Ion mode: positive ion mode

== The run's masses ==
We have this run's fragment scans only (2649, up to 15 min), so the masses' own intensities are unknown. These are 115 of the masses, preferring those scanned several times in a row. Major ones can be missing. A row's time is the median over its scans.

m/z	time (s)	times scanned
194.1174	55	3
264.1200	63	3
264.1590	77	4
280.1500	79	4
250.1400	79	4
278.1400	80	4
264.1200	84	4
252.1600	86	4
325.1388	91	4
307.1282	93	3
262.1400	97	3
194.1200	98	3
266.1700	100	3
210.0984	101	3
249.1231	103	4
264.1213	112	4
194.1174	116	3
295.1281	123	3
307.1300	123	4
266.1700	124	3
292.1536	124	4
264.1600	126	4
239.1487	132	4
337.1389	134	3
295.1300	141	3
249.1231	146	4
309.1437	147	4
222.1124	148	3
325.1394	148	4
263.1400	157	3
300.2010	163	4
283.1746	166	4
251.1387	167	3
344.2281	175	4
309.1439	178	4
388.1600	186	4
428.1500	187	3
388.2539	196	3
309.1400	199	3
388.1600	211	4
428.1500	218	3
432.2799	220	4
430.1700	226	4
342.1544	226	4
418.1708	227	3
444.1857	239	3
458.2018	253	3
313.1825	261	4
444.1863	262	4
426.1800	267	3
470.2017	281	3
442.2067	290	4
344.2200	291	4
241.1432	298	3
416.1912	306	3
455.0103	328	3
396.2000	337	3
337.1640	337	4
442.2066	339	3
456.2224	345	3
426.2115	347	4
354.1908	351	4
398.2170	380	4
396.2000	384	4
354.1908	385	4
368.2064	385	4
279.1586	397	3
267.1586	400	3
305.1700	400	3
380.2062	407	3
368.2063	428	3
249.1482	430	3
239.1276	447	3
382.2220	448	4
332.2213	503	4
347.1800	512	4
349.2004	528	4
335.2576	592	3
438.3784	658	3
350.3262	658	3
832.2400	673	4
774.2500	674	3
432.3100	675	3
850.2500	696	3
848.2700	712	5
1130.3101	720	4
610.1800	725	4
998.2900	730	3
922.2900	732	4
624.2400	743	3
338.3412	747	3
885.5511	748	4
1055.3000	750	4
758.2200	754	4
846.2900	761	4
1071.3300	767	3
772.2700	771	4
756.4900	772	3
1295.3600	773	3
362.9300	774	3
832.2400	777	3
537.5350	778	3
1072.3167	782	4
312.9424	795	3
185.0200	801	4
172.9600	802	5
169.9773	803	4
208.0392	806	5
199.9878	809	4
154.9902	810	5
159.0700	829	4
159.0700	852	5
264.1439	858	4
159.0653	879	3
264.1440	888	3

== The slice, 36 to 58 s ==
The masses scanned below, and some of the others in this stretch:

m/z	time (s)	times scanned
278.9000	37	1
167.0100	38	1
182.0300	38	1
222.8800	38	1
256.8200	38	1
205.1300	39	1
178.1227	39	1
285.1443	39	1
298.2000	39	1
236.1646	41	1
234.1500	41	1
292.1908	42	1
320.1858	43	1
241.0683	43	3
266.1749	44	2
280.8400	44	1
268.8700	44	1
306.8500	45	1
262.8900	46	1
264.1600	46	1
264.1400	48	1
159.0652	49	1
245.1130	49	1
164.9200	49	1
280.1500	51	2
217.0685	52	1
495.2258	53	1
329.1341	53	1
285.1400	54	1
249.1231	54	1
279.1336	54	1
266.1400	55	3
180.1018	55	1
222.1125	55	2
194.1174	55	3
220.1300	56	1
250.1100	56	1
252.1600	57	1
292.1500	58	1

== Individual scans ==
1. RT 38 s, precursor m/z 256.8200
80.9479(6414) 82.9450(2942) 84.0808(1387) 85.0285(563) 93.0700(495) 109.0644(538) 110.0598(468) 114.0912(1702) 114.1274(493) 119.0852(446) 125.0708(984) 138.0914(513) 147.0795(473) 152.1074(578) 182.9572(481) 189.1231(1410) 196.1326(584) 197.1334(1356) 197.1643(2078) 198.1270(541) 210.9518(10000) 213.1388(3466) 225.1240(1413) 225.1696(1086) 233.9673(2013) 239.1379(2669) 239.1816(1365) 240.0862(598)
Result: Reads as inorganic or metal-containing ion. A better scan would help confirm this.

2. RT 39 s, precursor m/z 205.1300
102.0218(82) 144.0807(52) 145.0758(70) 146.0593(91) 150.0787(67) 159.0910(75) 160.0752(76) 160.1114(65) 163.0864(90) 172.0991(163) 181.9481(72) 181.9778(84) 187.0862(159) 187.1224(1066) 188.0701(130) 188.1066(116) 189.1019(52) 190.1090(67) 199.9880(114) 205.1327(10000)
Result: By mass alone: 159.0910 C10H11N2+. No confident formula. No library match.

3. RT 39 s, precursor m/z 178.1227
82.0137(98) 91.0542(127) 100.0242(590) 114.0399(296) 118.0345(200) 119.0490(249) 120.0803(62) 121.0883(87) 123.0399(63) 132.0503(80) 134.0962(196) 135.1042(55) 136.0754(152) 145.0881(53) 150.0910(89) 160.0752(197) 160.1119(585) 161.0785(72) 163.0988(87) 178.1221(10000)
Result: Tentative composition C11H16NO+.
Peak assignments:
  91.0542 C7H7+ (C4H9NO lost)
  119.0490 C8H7O+ (C3H9N lost)
  120.0803 C8H10N+ (C3H6O lost)
  134.0962 C9H12N+ (C2H4O lost)
  136.0754 C8H10NO+ (C3H6 lost)
  150.0910 C9H12NO+ (C2H4 lost)
  160.1119 C11H14N+ (H2O lost)
  163.0988 C10H13NO+•
  178.1221 C11H16NO+ precursor

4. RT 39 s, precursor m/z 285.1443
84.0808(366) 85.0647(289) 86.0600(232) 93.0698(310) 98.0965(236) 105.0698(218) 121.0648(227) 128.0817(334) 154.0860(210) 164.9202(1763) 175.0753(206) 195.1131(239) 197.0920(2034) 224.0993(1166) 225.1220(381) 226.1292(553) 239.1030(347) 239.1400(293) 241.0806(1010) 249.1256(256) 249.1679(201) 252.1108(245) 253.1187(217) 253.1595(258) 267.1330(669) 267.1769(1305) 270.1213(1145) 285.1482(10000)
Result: Losses from the precursor: H2O to 267.1330, CH4O to 253.1187, C2H6O to 239.1030, C2H4O2 to 225.1220. By mass alone: 154.0860 C8H12NO2+, 128.0817 C5H10N3O+, 121.0648 C8H9O+, 105.0698 C8H9+, 98.0965 C6H12N+, 93.0698 C7H9+, 86.0600 C4H8NO+, 85.0647 C5H9O+, 84.0808 C5H10N+. No confident formula. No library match.

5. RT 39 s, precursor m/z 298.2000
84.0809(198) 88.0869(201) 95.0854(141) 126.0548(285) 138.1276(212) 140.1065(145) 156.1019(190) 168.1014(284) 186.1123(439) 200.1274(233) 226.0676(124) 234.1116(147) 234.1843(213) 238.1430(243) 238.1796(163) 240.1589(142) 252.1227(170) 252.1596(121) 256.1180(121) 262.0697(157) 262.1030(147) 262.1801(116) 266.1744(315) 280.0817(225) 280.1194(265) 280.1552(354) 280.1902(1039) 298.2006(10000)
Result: Losses from the precursor: H2O to 280.1902, CH4O to 266.1744, C2H4O2 to 238.1796, CH2O2 + H2O to 234.1843. By mass alone: 156.1019 C8H14NO2+, 140.1065 C8H14NO+, 138.1276 C9H16N+, 126.0548 C6H8NO2+, 95.0854 C7H11+, 88.0869 C3H10N3+, 84.0809 C5H10N+. No confident formula. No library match.

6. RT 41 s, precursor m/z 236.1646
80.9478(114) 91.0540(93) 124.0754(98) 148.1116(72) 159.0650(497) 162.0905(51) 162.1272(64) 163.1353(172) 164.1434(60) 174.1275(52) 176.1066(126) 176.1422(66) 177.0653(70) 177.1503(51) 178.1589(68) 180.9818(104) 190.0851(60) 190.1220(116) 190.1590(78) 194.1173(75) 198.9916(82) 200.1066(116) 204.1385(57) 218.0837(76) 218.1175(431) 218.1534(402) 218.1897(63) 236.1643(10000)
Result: Tentative composition C14H22NO2+. A better scan would help confirm this.
Peak assignments:
  91.0540 C7H7+
  124.0754 C7H10NO+
  148.1116 C10H14N+ (C4H8O2 lost)
  162.0905 C10H12NO+ (C4H10O lost)
  162.1272 C11H16N+ (C3H6O2 lost)
  163.1353 C11H17N+•
  164.1434 C11H18N+ (C3H4O2 lost)
  174.1275 C12H16N+ (C2H6O2 lost)
  176.1066 C11H14NO+ (C3H8O lost)
  176.1422 C12H18N+ (C2H4O2 lost)
  177.1503 C12H19N+•
  178.1589 C12H20N+ (C2H2O2 lost)
  190.1220 C12H16NO+ (C2H6O lost)
  190.1590 C13H20N+ (CH2O2 lost)
  194.1173 C11H16NO2+ (C3H6 lost)
  204.1385 C13H18NO+ (CH4O lost)
  218.1534 C14H20NO+ (H2O lost)
  236.1643 C14H22NO2+ precursor

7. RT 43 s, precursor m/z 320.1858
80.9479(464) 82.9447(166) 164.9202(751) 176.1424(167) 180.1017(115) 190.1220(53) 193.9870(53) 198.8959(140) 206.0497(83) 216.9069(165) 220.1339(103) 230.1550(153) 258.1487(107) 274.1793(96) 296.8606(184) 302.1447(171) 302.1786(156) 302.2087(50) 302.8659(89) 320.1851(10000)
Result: Tentative composition C18H26NO4+. A better scan would help confirm this.

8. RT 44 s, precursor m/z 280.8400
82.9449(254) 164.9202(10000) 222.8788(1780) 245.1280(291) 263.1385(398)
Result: Reads as inorganic or metal-containing ion.

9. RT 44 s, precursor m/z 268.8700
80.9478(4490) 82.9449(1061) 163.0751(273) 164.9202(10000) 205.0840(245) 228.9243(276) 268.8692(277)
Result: Reads as inorganic or metal-containing ion.

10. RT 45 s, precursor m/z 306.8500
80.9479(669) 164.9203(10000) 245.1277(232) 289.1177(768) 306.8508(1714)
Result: Reads as inorganic or metal-containing ion.

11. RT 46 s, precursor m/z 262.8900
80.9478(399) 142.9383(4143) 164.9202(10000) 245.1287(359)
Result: Reads as inorganic or metal-containing ion. A better scan would help confirm this.

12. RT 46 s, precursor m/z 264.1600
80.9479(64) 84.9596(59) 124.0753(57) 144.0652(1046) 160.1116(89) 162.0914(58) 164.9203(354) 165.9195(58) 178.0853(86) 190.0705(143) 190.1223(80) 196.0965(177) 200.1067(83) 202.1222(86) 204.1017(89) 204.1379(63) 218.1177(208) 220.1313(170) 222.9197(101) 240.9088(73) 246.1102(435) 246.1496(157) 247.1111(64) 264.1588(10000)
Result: Tentative composition C15H22NO3+. A better scan would help confirm this.
Peak assignments:
  124.0753 C7H10NO+
  144.0652 C6H10NO3+
  160.1116 C11H14N+
  162.0914 C10H12NO+
  178.0853 C10H12NO2+ (C5H10O lost)
  190.1223 C12H16NO+ (C3H6O2 lost)
  196.0965 C10H14NO3+ (C5H8 lost)
  200.1067 C13H14NO+
  202.1222 C13H16NO+ (C2H6O2 lost)
  204.1017 C12H14NO2+ (C3H8O lost)
  204.1379 C13H18NO+ (C2H4O2 lost)
  218.1177 C13H16NO2+ (C2H6O lost)
  264.1588 C15H22NO3+ precursor

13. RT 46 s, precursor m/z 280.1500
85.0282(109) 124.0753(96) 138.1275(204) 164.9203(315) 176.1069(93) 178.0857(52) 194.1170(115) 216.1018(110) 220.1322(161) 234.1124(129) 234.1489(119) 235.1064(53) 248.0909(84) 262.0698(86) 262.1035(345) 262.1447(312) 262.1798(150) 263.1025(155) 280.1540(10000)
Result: By mass alone: 138.1275 C9H16N+, 124.0753 C7H10NO+, 85.0282 C4H5O2+. No confident formula. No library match.

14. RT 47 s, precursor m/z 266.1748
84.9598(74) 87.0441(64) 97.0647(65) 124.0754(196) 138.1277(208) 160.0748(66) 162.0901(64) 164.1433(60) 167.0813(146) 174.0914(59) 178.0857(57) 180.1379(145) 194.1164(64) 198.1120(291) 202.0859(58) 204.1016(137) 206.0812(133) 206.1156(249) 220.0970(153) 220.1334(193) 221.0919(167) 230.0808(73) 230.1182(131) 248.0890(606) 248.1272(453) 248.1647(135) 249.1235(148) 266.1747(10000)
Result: The ion is C15H24NO3+.

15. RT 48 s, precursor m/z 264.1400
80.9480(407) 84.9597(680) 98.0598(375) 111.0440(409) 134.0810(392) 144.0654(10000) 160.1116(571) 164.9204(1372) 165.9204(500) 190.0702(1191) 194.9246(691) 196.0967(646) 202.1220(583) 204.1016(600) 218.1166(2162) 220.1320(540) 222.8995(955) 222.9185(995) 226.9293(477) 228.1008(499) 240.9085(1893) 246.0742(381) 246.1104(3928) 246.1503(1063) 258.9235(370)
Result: By mass alone: 160.1116 C11H14N+. No confident formula. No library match.

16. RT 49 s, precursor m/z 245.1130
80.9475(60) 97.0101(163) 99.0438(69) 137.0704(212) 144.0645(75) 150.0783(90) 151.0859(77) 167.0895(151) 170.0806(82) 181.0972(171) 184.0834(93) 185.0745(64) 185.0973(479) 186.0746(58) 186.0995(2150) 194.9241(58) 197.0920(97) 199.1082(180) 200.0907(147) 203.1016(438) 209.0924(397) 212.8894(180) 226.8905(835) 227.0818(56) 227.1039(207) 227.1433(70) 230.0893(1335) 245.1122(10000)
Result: [M+H]+ of C10H16N2O5, probably Palythine, COC1=C(NCC(=O)O)CC(O)(CO)CC1=N. Class: Carboxylic acids and derivatives.
Peak assignments:
  137.0704 C7H9N2O+
  181.0972 C9H13N2O2+ (CH2O2 + H2O lost)
  197.0920 C9H13N2O3+ (CH4O2 lost)
  199.1082 C9H15N2O3+ (CH2O2 lost)
  200.0907 C9H14NO4+ (CH3NO lost)
  203.1016 C8H15N2O4+ (C2H2O lost)
  209.0924 C10H13N2O3+ (2 H2O lost)
  230.0893 C9H14N2O5+•
  245.1122 C10H17N2O5+ precursor
Candidates for C10H16N2O5 [M+H]+, with the chance of each:
  Palythine, COC1=C(NCC(=O)O)CC(O)(CO)CC1=N, p=75%
  none of these, p=25%

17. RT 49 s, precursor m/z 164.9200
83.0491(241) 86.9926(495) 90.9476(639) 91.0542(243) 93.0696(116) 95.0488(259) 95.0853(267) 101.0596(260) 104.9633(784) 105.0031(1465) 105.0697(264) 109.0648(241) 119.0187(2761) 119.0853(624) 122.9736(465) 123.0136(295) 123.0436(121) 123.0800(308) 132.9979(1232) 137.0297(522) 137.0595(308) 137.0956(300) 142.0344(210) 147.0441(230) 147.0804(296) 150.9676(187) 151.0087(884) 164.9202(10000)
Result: No confident formula. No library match.

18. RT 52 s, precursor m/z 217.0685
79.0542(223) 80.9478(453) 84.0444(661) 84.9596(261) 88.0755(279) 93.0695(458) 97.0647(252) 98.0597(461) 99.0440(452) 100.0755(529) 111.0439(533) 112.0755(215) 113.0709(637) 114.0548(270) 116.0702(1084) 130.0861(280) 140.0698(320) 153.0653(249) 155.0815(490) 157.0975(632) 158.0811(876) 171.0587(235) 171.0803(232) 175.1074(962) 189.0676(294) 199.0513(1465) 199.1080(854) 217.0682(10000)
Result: By mass alone: 153.0653 C7H9N2O2+, 114.0548 C5H8NO2+, 113.0709 C5H9N2O+, 112.0755 C6H10NO+, 111.0439 C6H7O2+, 98.0597 C5H8NO+, 93.0695 C7H9+, 84.0444 C4H6NO+, 79.0542 C6H7+. No confident formula. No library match.

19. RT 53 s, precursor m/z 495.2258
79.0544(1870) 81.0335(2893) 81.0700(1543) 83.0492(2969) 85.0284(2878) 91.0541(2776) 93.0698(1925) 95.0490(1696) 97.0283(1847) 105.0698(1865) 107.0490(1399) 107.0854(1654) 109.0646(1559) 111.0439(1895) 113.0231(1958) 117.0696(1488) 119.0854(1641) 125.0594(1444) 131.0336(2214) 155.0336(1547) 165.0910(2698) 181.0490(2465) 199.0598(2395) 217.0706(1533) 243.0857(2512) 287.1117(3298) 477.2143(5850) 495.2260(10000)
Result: Losses from the precursor: H2O to 477.2143. Formula candidates: C22H39O10S+, score 0.83. If C22H39O10S+: assigned ions: 477.2143 C22H37O9S+, 287.1117 C13H19O7+, 243.0857 C11H15O6+, 217.0706 C9H13O6+, 199.0598 C9H11O5+, 181.0490 C9H9O4+, 165.0910 C10H13O2+, 155.0336 C7H7O4+, 131.0336 C5H7O4+, 125.0594 C7H9O2+, 119.0854 C9H11+, 117.0696 C9H9+, 113.0231 C5H5O3+, 111.0439 C6H7O2+, 109.0646 C7H9O+, 107.0854 C8H11+, 107.0490 C7H7O+, 105.0698 C8H9+, 97.0283 C5H5O2+, 95.0490 C6H7O+, 93.0698 C7H9+, 91.0541 C7H7+, 85.0284 C4H5O2+, 83.0492 C5H7O+, 81.0700 C6H9+, 81.0335 C5H5O+, 79.0544 C6H7+. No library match.

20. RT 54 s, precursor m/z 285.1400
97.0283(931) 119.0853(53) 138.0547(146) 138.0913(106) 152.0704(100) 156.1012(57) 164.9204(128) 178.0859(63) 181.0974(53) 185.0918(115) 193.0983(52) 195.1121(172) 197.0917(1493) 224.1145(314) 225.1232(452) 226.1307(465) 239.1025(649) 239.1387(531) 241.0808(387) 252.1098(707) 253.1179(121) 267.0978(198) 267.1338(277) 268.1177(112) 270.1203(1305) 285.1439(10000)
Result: No confident formula. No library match.

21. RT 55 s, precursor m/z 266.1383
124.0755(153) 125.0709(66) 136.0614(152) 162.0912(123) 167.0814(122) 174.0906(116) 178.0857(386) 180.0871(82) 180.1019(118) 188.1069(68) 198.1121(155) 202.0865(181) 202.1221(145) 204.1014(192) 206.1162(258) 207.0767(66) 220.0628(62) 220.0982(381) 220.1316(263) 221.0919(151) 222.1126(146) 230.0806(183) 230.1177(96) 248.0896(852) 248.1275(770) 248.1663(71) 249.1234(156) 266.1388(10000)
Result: The ion is C14H20NO4+.
Peak assignments:
  124.0755 C7H10NO+
  162.0912 C10H12NO+
  174.0906 C11H12NO+ (C3H8O3 lost)
  178.0857 C10H12NO2+ (C4H8O2 lost)
  180.1019 C10H14NO2+ (C4H6O2 lost)
  188.1069 C12H14NO+ (C2H6O3 lost)
  198.1121 C10H16NO3+ (C4H4O lost)
  202.0865 C12H12NO2+
  202.1221 C13H16NO+ (CH2O2 + H2O lost)
  204.1014 C12H14NO2+ (C2H6O2 lost)
  206.1162 C12H16NO2+ (C2H4O2 lost)
  222.1126 C12H16NO3+ (C2H4O lost)
  230.1177 C14H16NO2+ (2 H2O lost)
  248.1275 C14H18NO3+ (H2O lost)
  266.1388 C14H20NO4+ precursor

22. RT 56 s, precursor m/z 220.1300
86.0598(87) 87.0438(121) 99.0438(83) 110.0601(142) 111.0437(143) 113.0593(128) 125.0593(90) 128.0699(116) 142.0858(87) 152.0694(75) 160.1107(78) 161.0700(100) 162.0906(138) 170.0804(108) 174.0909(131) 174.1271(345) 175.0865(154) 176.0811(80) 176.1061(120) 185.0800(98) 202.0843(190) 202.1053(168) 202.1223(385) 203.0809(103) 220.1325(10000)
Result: C13H18NO2+; most likely C13H17NO2 as [M+H]+. No structure assigned.
Peak assignments:
  86.0598 C4H8NO+
  87.0438 C4H7O2+
  99.0438 C5H7O2+
  110.0601 C6H8NO+
  111.0437 C6H7O2+
  113.0593 C6H9O2+
  125.0593 C7H9O2+ (C6H9N lost)
  128.0699 C6H10NO2+ (C7H8 lost)
  142.0858 C7H12NO2+ (C6H6 lost)
  152.0694 C8H10NO2+ (C5H8 lost)
  162.0906 C10H12NO+ (C3H6O lost)
  174.0909 C11H12NO+ (C2H6O lost)
  174.1271 C12H16N+ (CH2O2 lost)
  176.1061 C11H14NO+ (C2H4O lost)
  202.1223 C13H16NO+ (H2O lost)
  220.1325 C13H18NO2+ precursor

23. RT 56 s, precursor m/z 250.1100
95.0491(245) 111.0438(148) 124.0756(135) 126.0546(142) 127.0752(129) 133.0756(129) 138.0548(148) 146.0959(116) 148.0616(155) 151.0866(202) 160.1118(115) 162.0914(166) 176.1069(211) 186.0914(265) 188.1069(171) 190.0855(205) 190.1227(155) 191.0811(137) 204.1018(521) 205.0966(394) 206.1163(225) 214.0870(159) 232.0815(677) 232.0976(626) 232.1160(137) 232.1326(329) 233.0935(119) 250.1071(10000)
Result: Tentative composition C13H16NO4+.
Peak assignments:
  95.0491 C6H7O+
  111.0438 C6H7O2+
  124.0756 C7H10NO+
  126.0546 C6H8NO2+
  127.0752 C7H11O2+
  138.0548 C7H8NO2+
  146.0959 C10H12N+
  160.1118 C11H14N+ (C2H2O4 lost)
  162.0914 C10H12NO+ (C3H4O3 lost)
  176.1069 C11H14NO+ (C2H2O3 lost)
  186.0914 C12H12NO+ (CH2O2 + H2O lost)
  188.1069 C12H14NO+ (CH2O3 lost)
  190.0855 C11H12NO2+ (C2H4O2 lost)
  204.1018 C12H14NO2+ (CH2O2 lost)
  206.1163 C12H16NO2+ (CO2 lost)
  250.1071 C13H16NO4+ precursor

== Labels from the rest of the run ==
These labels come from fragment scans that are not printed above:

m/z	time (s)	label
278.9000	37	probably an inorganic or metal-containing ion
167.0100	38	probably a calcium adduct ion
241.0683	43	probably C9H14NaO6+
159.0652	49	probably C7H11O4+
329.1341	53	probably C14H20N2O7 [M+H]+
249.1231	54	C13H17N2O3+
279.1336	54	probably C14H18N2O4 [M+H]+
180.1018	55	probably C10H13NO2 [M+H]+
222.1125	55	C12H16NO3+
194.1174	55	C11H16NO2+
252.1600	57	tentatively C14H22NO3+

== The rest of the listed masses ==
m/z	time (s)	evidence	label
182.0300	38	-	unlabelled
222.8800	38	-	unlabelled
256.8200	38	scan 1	probably an inorganic or metal-containing ion
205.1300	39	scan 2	unlabelled
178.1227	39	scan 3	tentatively C11H16NO+
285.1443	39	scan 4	unlabelled
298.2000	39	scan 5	unlabelled
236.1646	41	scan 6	tentatively C14H22NO2+
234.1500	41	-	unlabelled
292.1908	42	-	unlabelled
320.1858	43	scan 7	tentatively C18H26NO4+
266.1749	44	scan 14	probably C15H24NO3+
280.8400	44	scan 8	probably an inorganic or metal-containing ion
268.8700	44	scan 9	probably an inorganic or metal-containing ion
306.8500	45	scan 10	probably an inorganic or metal-containing ion
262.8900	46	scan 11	probably an inorganic or metal-containing ion
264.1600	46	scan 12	tentatively C15H22NO3+
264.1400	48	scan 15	unlabelled
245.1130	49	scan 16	likely Palythine, C10H16N2O5 [M+H]+
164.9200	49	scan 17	unlabelled
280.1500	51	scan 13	unlabelled
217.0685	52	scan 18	unlabelled
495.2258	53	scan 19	unlabelled
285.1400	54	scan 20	unlabelled
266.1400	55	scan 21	C14H20NO4+
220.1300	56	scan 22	probably C13H17NO2 [M+H]+
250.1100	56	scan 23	tentatively C13H16NO4+
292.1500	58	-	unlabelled